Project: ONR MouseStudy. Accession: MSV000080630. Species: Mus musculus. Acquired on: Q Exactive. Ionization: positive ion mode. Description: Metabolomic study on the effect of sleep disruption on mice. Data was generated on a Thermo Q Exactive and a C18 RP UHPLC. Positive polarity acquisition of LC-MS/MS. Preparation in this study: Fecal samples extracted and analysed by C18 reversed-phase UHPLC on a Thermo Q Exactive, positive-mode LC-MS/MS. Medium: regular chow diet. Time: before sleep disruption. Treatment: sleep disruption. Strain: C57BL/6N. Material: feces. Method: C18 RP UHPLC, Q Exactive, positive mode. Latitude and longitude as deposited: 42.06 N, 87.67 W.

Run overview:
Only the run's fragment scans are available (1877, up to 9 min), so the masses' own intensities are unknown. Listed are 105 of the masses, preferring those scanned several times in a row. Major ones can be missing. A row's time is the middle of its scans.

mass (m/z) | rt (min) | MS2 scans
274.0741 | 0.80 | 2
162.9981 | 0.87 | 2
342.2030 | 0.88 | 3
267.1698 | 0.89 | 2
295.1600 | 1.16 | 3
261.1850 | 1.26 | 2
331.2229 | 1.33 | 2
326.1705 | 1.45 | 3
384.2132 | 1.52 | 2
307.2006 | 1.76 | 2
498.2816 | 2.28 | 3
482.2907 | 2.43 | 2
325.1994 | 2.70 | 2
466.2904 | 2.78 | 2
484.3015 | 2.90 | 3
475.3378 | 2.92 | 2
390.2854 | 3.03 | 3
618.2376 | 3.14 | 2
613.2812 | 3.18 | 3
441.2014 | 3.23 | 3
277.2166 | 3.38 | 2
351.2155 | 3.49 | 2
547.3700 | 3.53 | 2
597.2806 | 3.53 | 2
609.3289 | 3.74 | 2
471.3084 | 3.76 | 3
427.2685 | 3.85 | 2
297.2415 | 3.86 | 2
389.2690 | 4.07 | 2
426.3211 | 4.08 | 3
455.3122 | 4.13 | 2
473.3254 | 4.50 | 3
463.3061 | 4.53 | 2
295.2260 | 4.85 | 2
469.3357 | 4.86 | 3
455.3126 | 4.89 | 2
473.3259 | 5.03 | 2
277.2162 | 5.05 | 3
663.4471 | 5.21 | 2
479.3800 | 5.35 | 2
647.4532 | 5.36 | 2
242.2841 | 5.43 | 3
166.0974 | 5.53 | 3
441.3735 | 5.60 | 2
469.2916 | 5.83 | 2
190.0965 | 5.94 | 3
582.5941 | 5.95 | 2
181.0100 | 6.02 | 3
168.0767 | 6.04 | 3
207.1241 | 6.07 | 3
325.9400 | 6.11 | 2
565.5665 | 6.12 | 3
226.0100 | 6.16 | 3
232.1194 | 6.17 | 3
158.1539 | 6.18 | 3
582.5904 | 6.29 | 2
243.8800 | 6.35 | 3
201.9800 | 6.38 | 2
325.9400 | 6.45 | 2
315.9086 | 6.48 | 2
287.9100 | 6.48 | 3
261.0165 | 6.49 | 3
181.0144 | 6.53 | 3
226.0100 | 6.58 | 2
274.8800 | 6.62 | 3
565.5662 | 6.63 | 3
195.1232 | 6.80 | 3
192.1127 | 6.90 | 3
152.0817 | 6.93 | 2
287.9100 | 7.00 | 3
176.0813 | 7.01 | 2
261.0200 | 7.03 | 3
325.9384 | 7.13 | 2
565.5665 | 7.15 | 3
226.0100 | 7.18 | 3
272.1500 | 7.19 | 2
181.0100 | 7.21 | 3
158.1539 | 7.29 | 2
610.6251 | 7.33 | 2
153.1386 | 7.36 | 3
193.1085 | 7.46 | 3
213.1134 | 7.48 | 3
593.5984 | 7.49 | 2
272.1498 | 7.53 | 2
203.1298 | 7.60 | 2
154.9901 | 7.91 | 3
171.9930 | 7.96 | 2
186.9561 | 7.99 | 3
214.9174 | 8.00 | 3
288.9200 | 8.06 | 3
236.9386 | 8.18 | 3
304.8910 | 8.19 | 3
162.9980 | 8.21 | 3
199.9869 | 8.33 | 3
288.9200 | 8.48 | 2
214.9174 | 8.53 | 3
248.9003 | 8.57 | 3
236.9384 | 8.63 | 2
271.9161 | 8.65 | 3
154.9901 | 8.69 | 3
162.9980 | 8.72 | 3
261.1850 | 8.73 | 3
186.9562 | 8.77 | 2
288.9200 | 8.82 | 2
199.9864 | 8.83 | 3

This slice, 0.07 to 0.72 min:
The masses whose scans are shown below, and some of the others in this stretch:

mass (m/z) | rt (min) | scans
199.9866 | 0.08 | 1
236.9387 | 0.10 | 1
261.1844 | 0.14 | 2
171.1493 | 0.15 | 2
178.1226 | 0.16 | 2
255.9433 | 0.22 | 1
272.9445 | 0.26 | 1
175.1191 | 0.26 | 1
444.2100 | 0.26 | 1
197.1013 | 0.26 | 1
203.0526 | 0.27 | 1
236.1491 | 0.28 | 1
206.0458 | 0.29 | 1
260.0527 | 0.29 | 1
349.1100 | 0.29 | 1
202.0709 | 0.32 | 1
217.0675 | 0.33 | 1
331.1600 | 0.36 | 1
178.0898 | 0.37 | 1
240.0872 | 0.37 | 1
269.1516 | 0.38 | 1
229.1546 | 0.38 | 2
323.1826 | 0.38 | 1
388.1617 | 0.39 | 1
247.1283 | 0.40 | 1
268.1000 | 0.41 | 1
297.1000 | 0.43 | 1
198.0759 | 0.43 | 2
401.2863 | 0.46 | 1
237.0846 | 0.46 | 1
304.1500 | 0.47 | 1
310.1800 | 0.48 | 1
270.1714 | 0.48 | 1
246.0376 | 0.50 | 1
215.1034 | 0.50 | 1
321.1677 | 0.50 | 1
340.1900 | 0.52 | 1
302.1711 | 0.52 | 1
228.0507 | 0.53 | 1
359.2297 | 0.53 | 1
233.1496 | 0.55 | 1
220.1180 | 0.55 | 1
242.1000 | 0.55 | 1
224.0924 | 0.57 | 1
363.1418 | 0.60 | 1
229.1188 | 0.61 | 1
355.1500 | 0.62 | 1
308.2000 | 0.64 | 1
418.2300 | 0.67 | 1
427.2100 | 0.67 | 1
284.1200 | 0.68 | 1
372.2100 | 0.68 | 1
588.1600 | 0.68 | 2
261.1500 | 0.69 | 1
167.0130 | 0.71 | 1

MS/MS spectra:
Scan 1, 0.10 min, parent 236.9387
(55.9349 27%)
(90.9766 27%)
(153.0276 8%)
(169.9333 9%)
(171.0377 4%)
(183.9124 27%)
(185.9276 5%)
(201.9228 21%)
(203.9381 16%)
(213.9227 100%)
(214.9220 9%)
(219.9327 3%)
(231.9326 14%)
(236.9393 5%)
Reads as inorganic or metal-containing ion.

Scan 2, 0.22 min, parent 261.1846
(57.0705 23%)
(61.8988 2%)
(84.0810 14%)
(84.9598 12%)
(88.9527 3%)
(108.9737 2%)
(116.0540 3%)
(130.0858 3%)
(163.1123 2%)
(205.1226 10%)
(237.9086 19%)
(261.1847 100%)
Neutral losses: C4H8 to 205.1226. Small ions: 163.1123 C11H15O+, 84.0810 C5H10N+, 57.0705 C4H9+. Possible markers: 84.0810 (lysine or pipecolate immonium).

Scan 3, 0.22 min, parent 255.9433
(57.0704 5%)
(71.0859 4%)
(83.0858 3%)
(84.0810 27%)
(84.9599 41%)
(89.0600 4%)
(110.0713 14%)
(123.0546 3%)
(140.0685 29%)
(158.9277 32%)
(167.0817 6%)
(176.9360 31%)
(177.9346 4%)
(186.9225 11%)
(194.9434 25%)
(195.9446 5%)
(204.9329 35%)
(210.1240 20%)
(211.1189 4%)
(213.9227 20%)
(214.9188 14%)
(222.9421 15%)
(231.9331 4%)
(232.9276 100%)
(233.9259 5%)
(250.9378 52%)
Reads as inorganic or metal-containing ion.

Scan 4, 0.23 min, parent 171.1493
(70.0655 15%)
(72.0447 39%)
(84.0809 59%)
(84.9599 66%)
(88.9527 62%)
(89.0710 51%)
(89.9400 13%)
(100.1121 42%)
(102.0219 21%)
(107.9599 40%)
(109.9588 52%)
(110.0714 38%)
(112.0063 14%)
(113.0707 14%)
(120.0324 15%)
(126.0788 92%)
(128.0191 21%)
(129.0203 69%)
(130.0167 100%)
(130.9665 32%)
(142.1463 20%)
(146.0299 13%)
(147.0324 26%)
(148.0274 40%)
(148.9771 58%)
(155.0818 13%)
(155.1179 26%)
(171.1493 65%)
Tentative composition C9H19N2O+. This scan alone may not settle the call. Some main peaks are unassigned, so the spectrum may be mixed.

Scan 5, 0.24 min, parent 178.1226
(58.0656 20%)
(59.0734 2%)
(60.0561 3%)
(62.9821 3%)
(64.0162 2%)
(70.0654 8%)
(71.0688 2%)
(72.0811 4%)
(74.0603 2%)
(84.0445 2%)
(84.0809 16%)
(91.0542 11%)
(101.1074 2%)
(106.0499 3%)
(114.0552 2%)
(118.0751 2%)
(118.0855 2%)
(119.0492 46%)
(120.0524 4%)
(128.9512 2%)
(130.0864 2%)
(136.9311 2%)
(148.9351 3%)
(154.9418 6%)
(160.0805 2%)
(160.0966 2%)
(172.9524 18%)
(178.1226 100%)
Ion formula C11H16NO+; adduct and structure open. This scan alone may not settle the call.
Fragment ions: 58.0656 = C3H8N+; 70.0654 = C4H8N+; 72.0811 = C4H10N+; 74.0603 = C3H8NO+; 84.0445 = C4H6NO+ (loss of C7H10); 84.0809 = C5H10N+ (loss of C6H6O); 91.0542 = C7H7+ (loss of C4H9NO); 119.0492 = C8H7O+ (loss of C3H9N); 178.1226 = C11H16NO+ (precursor)

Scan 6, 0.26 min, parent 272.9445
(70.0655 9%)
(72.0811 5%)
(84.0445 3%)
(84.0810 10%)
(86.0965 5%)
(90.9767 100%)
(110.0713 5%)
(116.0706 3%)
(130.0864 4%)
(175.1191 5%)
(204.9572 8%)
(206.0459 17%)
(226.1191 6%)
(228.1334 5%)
Reads as inorganic or metal-containing ion. This scan alone may not settle the call.

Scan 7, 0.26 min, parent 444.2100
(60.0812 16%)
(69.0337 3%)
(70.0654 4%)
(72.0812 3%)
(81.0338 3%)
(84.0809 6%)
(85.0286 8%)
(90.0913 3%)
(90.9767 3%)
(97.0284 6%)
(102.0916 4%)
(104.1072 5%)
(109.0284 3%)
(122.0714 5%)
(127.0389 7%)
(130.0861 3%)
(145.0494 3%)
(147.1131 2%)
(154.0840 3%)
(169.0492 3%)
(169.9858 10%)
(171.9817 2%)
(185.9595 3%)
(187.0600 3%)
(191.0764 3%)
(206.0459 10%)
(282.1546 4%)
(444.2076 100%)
Small ions: 104.1072 C5H14NO+, 102.0916 C5H12NO+, 90.0913 C4H12NO+, 85.0286 C4H5O2+, 84.0809 C5H10N+, 81.0338 C5H5O+, 72.0812 C4H10N+, 70.0654 C4H8N+, 60.0812 C3H10N+. Possible markers: 104.1072 (choline), 85.0286 (the acylcarnitine marker), 84.0809 (lysine or pipecolate immonium).

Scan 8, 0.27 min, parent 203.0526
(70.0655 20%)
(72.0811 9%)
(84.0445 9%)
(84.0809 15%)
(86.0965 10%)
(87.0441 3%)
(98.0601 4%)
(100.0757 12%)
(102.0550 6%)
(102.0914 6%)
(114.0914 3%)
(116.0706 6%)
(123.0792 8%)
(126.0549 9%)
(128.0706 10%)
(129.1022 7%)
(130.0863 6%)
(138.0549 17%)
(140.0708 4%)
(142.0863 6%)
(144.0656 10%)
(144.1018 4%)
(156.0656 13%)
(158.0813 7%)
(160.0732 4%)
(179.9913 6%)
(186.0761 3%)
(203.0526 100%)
Small ions: 87.0441 C4H7O2+, 84.0445 C4H6NO+. Possible markers: 84.0445 (glutamate or glutamine fragment).

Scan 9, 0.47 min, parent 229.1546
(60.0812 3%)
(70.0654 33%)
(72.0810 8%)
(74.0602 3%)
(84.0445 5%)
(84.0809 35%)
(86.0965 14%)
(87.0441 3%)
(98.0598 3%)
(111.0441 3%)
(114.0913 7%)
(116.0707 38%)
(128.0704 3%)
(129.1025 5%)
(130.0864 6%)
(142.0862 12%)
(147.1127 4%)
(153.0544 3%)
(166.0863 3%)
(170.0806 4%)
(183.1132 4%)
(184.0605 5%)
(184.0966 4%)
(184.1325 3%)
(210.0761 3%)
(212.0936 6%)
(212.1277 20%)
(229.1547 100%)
C11H21N2O3+; most likely C11H20N2O3 as [M+H]+. No structure assigned. Likely class: Carboxylic acids and derivatives.
Chance of each structure for C11H20N2O3 [M+H]+: 1-(6-aminohexanoyl)pyrrolidine-2-carboxylic acid, NCCCCCC(=O)N1CCCC1C(=O)O (in silico), p=0.19; none of these, p=0.81
Fragment ions: 60.0812 = C3H10N+; 70.0654 = C4H8N+; 72.0810 = C4H10N+; 74.0602 = C3H8NO+; 84.0445 = C4H6NO+; 84.0809 = C5H10N+; 86.0965 = C5H12N+; 87.0441 = C4H7O2+; 98.0598 = C5H8NO+; 111.0441 = C6H7O2+; 114.0913 = C6H12NO+; 116.0707 = C5H10NO2+; 128.0704 = C6H10NO2+; 129.1025 = C6H13N2O+; 130.0864 = C6H12NO2+ (loss of C5H9NO); 142.0862 = C7H12NO2+ (loss of C4H9NO); 147.1127 = C6H15N2O2+ (loss of C5H6O); 166.0863 = C9H12NO2+; 170.0806 = C8H12NO3+ (loss of C3H9N); 183.1132 = C9H15N2O2+ (loss of C2H6O); 184.0966 = C9H14NO3+ (loss of C2H7N); 184.1325 = C10H18NO2+ (loss of CH3NO); 212.1277 = C11H18NO3+ (loss of NH3); 229.1547 = C11H21N2O3+ (precursor)

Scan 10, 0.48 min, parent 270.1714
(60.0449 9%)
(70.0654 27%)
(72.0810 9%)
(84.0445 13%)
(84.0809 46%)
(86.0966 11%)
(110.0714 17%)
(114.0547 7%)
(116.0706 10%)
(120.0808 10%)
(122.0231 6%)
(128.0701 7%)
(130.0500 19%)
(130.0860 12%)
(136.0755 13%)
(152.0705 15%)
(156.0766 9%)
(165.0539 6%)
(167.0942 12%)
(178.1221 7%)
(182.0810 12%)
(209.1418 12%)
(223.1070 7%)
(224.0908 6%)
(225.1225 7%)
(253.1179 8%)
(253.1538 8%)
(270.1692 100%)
Tentative composition C14H24NO4+. The call may need more than this one scan.
Fragment ions: 60.0449 = C2H6NO+; 70.0654 = C4H8N+; 72.0810 = C4H10N+; 84.0445 = C4H6NO+; 84.0809 = C5H10N+; 86.0966 = C5H12N+; 114.0547 = C5H8NO2+; 116.0706 = C5H10NO2+; 120.0808 = C8H10N+; 122.0231 = C6H4NO2+; 128.0701 = C6H10NO2+; 130.0500 = C5H8NO3+; 130.0860 = C6H12NO2+; 136.0755 = C8H10NO+; 152.0705 = C8H10NO2+; 167.0942 = C9H13NO2+•; 178.1221 = C11H16NO+ (loss of C3H8O3); 182.0810 = C9H12NO3+ (loss of C5H12O); 209.1418 = C12H19NO2+•; 270.1692 = C14H24NO4+ (precursor)

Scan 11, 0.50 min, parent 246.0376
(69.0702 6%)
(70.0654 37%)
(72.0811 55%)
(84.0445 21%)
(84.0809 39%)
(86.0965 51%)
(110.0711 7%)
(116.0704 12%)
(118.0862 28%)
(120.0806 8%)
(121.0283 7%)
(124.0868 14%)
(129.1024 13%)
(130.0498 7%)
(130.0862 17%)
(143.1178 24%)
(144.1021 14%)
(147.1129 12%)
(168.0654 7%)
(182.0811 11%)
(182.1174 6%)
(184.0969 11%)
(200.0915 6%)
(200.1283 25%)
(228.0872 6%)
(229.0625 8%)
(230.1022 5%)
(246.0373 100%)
Ion formula C10H9NNaO5+; adduct and structure open. This ion alone may not settle the call. Some main peaks are unassigned, so the spectrum may be mixed.

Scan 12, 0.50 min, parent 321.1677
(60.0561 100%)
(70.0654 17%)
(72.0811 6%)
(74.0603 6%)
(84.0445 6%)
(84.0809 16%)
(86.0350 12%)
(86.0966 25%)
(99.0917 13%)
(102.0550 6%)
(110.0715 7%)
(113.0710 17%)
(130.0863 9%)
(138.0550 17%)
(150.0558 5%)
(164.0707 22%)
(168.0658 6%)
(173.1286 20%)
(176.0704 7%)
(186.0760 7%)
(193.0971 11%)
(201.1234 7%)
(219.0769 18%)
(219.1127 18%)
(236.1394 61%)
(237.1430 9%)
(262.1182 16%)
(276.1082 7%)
Small ions: 113.0710 C5H9N2O+, 102.0550 C4H8NO2+, 99.0917 C5H11N2+, 86.0966 C5H12N+, 84.0809 C5H10N+, 84.0445 C4H6NO+, 74.0603 C3H8NO+, 72.0811 C4H10N+, 70.0654 C4H8N+. Possible markers: 86.0966 (leucine or isoleucine immonium), 84.0809 (lysine or pipecolate immonium), 70.0654 (proline immonium).

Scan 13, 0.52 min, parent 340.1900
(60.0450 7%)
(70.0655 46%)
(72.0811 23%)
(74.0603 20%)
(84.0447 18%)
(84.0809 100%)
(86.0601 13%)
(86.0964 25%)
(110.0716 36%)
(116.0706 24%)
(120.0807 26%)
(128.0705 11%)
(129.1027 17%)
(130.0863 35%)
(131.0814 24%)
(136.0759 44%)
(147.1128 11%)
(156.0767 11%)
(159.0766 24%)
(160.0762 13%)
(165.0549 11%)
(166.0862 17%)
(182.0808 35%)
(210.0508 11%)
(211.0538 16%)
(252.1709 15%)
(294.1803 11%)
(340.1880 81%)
Formula candidates: C21H26NO3+, score 0.81. Under C21H26NO3+: assigned ions: 182.0808 C9H12NO3+, 166.0862 C9H12NO2+, 165.0549 C9H9O3+, 160.0762 C10H10NO+, 136.0759 C8H10NO+, 130.0863 C6H12NO2+, 128.0705 C6H10NO2+, 120.0807 C8H10N+, 116.0706 C5H10NO2+, 86.0964 C5H12N+, 86.0601 C4H8NO+, 84.0809 C5H10N+, 84.0447 C4H6NO+, 74.0603 C3H8NO+, 72.0811 C4H10N+, 70.0655 C4H8N+, 60.0450 C2H6NO+.

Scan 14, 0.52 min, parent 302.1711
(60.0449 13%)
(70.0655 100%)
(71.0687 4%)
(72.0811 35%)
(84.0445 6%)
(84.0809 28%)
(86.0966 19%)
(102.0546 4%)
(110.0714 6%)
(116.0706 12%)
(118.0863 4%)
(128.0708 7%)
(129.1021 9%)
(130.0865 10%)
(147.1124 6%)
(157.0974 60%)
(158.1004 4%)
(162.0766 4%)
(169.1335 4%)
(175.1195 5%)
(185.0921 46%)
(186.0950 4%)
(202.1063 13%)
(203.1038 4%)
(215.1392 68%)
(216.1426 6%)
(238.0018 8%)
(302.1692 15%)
Tentatively Ser-Pro-Val, CC(C)C(NC(=O)C1CCCN1C(=O)C(N)CO)C(=O)O or a related isomer (C13H23N3O5, [M+H]+). Likely class: Carboxylic acids and derivatives.
Fragment ions: 60.0449 = C2H6NO+; 70.0655 = C4H8N+; 72.0811 = C4H10N+; 84.0445 = C4H6NO+; 84.0809 = C5H10N+; 86.0966 = C5H12N+; 110.0714 = C5H8N3+; 116.0706 = C5H10NO2+; 118.0863 = C5H12NO2+; 128.0708 = C6H10NO2+; 129.1021 = C6H13N2O+; 130.0865 = C6H12NO2+; 147.1124 = C6H15N2O2+; 157.0974 = C7H13N2O2+; 185.0921 = C8H13N2O3+; 202.1063 = C9H16NO4+; 215.1392 = C10H19N2O3+ (loss of C3H5NO2); 302.1692 = C13H24N3O5+ (precursor)

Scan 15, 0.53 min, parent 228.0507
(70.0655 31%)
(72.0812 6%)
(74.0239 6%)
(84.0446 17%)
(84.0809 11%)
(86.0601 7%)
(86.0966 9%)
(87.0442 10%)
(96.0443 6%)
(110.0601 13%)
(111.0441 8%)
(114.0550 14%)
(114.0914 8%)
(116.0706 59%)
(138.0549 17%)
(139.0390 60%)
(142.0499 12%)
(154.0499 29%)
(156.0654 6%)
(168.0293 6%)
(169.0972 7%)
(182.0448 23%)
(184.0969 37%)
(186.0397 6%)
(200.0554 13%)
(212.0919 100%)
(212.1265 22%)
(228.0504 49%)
C9H10NO6+; most likely C9H9NO6 as [M+H]+. No structure assigned.

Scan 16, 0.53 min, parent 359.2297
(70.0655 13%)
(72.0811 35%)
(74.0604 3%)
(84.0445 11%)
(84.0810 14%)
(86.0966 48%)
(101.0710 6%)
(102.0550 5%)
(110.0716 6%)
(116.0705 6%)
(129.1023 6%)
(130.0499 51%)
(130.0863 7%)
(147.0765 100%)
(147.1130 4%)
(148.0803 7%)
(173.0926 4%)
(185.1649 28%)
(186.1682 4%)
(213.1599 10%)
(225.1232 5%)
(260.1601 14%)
C16H31N4O5+; most likely C16H30N4O5 as [M+H]+. No structure assigned.
Chance of each structure for C16H30N4O5 [M+H]+: Val-Leu-Gln, CC(C)CC(NC(=O)C(N)C(C)C)C(=O)NC(CCC(N)=O)C(=O)O, p=0.21; Val-Ile-Gln, CCC(C)C(NC(=O)C(N)C(C)C)C(=O)NC(CCC(N)=O)C(=O)O, p=0.12; none of these, p=0.67
Fragment ions: 70.0655 = C4H8N+; 72.0811 = C4H10N+; 84.0445 = C4H6NO+; 84.0810 = C5H10N+; 86.0966 = C5H12N+; 101.0710 = C4H9N2O+; 102.0550 = C4H8NO2+; 110.0716 = C5H8N3+; 116.0705 = C5H10NO2+; 129.1023 = C6H13N2O+; 130.0499 = C5H8NO3+; 130.0863 = C6H12NO2+; 147.0765 = C5H11N2O3+; 147.1130 = C6H15N2O2+; 185.1649 = C10H21N2O+; 213.1599 = C11H21N2O2+; 225.1232 = C11H17N2O3+; 260.1601 = C11H22N3O4+ (loss of C5H9NO)

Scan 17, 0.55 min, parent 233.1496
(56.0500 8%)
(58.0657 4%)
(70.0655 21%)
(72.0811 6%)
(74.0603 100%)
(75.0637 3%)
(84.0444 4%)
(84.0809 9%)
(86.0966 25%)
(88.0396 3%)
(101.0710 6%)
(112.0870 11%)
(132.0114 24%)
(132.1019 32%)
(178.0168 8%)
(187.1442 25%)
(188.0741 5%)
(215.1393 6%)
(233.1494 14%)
C10H21N2O4+; most likely C10H20N2O4 as [M+H]+. No structure assigned. Likely class: Carboxylic acids and derivatives.
Fragment ions: 56.0500 = C3H6N+; 70.0655 = C4H8N+; 72.0811 = C4H10N+; 74.0603 = C3H8NO+; 84.0444 = C4H6NO+; 84.0809 = C5H10N+; 86.0966 = C5H12N+; 101.0710 = C4H9N2O+; 132.1019 = C6H14NO2+; 187.1442 = C9H19N2O2+ (loss of CH2O2); 215.1393 = C10H19N2O3+ (loss of H2O); 233.1494 = C10H21N2O4+ (precursor)

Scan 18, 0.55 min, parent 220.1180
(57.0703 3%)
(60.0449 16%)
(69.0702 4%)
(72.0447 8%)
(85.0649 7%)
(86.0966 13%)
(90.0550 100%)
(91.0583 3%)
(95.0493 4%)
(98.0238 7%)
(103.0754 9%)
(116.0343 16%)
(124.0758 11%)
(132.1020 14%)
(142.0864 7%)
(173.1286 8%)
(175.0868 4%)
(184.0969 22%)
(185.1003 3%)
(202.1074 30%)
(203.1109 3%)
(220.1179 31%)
[M+H]+, C9H17NO5, CC(C)(CO)C(O)C(O)=NCCC(=O)O, pantothenic acid [level 2].
Fragment ions: 57.0703 = C4H9+; 69.0702 = C5H9+; 72.0447 = C3H6NO+; 85.0649 = C5H9O+; 86.0966 = C5H12N+; 90.0550 = C3H8NO2+; 95.0493 = C6H7O+; 98.0238 = C4H4NO2+; 103.0754 = C5H11O2+ (*C(O)C(C)(C)CO); 116.0343 = C4H6NO3+ (*C(O)=NCCC(=O)O); 124.0758 = C7H10NO+; 142.0864 = C7H12NO2+ (loss of C2H6O3); 184.0969 = C9H14NO3+ (loss of 2 H2O); 202.1074 = C9H16NO4+ (loss of H2O); 220.1179 = C9H18NO5+ (precursor)

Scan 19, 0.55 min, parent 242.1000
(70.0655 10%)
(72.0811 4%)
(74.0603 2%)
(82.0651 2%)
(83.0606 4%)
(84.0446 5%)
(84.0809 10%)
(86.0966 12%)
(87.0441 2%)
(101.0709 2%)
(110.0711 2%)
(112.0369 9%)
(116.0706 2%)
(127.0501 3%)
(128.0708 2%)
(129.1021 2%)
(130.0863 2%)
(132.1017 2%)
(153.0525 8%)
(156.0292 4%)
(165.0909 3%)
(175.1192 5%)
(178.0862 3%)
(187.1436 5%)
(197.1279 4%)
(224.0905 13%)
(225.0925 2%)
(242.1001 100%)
Comes out with scan 18, and the two masses fit one molecule, C9H17NO5, as [M+H]+ there and [M+Na]+ here. [M+Na]+ of C9H17NO5; best candidate, uncertain: pantothenic acid, CC(C)(CO)C(O)C(=O)NCCC(=O)O.
Chance of each structure for C9H17NO5 [M+Na]+: pantothenic acid, CC(C)(CO)C(O)C(=O)NCCC(=O)O, p=0.62; none of these, p=0.38
Fragment ions: 70.0655 = C4H8N+; 72.0811 = C4H10N+; 74.0603 = C3H8NO+; 82.0651 = C5H8N+; 84.0446 = C4H6NO+; 84.0809 = C5H10N+; 86.0966 = C5H12N+; 87.0441 = C4H7O2+; 112.0369 = C3H7NNaO2+; 116.0706 = C5H10NO2+; 128.0708 = C6H10NO2+; 130.0863 = C6H12NO2+; 132.1017 = C6H14NO2+; 153.0525 = C6H10NaO3+ (loss of C3H7NO2); 224.0905 = C9H15NNaO4+ (loss of H2O); 242.1001 = C9H17NNaO5+ (precursor)

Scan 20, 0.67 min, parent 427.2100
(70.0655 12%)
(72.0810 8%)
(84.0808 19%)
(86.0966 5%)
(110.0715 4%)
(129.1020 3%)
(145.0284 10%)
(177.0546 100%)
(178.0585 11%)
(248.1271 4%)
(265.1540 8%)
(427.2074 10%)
Small ions: 84.0808 C5H10N+, 72.0810 C4H10N+, 70.0655 C4H8N+. Possible markers: 84.0808 (lysine or pipecolate immonium).

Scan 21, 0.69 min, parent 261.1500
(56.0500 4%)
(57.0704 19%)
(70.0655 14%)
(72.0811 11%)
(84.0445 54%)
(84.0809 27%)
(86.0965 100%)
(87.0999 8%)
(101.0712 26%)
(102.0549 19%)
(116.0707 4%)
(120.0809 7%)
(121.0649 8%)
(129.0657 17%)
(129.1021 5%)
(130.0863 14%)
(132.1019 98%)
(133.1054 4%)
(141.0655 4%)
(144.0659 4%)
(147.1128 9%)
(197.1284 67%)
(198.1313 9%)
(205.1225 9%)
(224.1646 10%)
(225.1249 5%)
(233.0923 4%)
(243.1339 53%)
Small ions: 70.0655 C4H8N+, 57.0704 C4H9+.

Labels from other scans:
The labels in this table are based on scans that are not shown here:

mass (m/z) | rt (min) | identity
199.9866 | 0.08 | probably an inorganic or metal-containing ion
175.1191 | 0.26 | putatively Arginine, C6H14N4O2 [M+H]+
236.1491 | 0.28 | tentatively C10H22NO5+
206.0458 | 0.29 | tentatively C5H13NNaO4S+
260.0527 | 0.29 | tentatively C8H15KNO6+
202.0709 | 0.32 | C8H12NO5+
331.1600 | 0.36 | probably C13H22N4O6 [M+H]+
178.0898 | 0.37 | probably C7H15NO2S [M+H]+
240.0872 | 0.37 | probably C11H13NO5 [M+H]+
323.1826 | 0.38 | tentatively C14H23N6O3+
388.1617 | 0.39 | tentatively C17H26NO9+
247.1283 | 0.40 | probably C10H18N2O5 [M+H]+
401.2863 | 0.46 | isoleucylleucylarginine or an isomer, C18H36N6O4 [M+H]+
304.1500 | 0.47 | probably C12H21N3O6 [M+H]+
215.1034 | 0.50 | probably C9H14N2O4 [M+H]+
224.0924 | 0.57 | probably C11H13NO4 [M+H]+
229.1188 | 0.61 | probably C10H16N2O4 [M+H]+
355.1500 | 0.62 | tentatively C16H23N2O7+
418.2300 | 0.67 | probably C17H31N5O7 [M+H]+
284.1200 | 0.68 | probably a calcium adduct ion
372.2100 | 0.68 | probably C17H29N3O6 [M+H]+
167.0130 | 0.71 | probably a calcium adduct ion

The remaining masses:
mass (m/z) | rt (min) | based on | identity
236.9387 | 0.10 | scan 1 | probably an inorganic or metal-containing ion
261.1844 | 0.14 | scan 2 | not assigned
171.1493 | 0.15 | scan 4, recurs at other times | tentatively C9H19N2O+ (the spectrum may be mixed) (perhaps background, or a peak's tail)
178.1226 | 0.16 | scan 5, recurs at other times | probably C11H16NO+ (perhaps background, or a peak's tail)
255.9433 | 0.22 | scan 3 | probably an inorganic or metal-containing ion
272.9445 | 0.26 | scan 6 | probably an inorganic or metal-containing ion
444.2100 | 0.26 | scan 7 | not assigned
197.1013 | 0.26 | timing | probably [M+Na]+ of the molecule that gives 175.1191 (putatively Arginine)
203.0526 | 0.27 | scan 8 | not assigned
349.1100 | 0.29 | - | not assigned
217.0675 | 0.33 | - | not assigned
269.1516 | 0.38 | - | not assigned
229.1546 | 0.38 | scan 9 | probably C11H20N2O3 [M+H]+
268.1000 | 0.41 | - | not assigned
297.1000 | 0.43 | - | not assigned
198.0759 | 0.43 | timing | probably [M+H-NH3]+ of the molecule that gives 215.1034 (C9H14N2O4)
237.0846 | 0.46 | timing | probably [M+Na]+ of the molecule that gives 215.1034 (C9H14N2O4)
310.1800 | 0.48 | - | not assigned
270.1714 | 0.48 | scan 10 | tentatively C14H24NO4+
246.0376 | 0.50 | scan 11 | probably C10H9NNaO5+ (the spectrum may be mixed)
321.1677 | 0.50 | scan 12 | not assigned
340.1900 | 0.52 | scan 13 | not assigned
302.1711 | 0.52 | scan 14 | tentatively Ser-Pro-Val or an isomer, C13H23N3O5 [M+H]+
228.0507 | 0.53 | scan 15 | probably C9H9NO6 [M+H]+
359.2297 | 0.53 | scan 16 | probably C16H30N4O5 [M+H]+
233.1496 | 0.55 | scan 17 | probably C10H20N2O4 [M+H]+
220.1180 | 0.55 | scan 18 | putatively pantothenic acid, C9H17NO5 [M+H]+
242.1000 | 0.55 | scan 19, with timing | probably [M+Na]+ of the molecule that gives 220.1180 (putatively pantothenic acid)
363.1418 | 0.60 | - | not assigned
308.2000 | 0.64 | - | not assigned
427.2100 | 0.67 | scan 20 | not assigned
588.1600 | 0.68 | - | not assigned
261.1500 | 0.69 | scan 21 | not assigned

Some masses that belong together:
- At 0.26 min, 2 masses probably come from one molecule, putatively Arginine (C6H14N4O2): 175.1191 [M+H]+ and 197.1013 [M+Na]+.
- At 0.50 min, 3 masses probably come from one molecule, C9H14N2O4: 215.1034 [M+H]+, 237.0846 [M+Na]+ and 198.0759 [M+H-NH3]+.
- At 0.55 min, 2 masses probably come from one molecule, putatively pantothenic acid (C9H17NO5): 220.1180 [M+H]+ and 242.1000 [M+Na]+.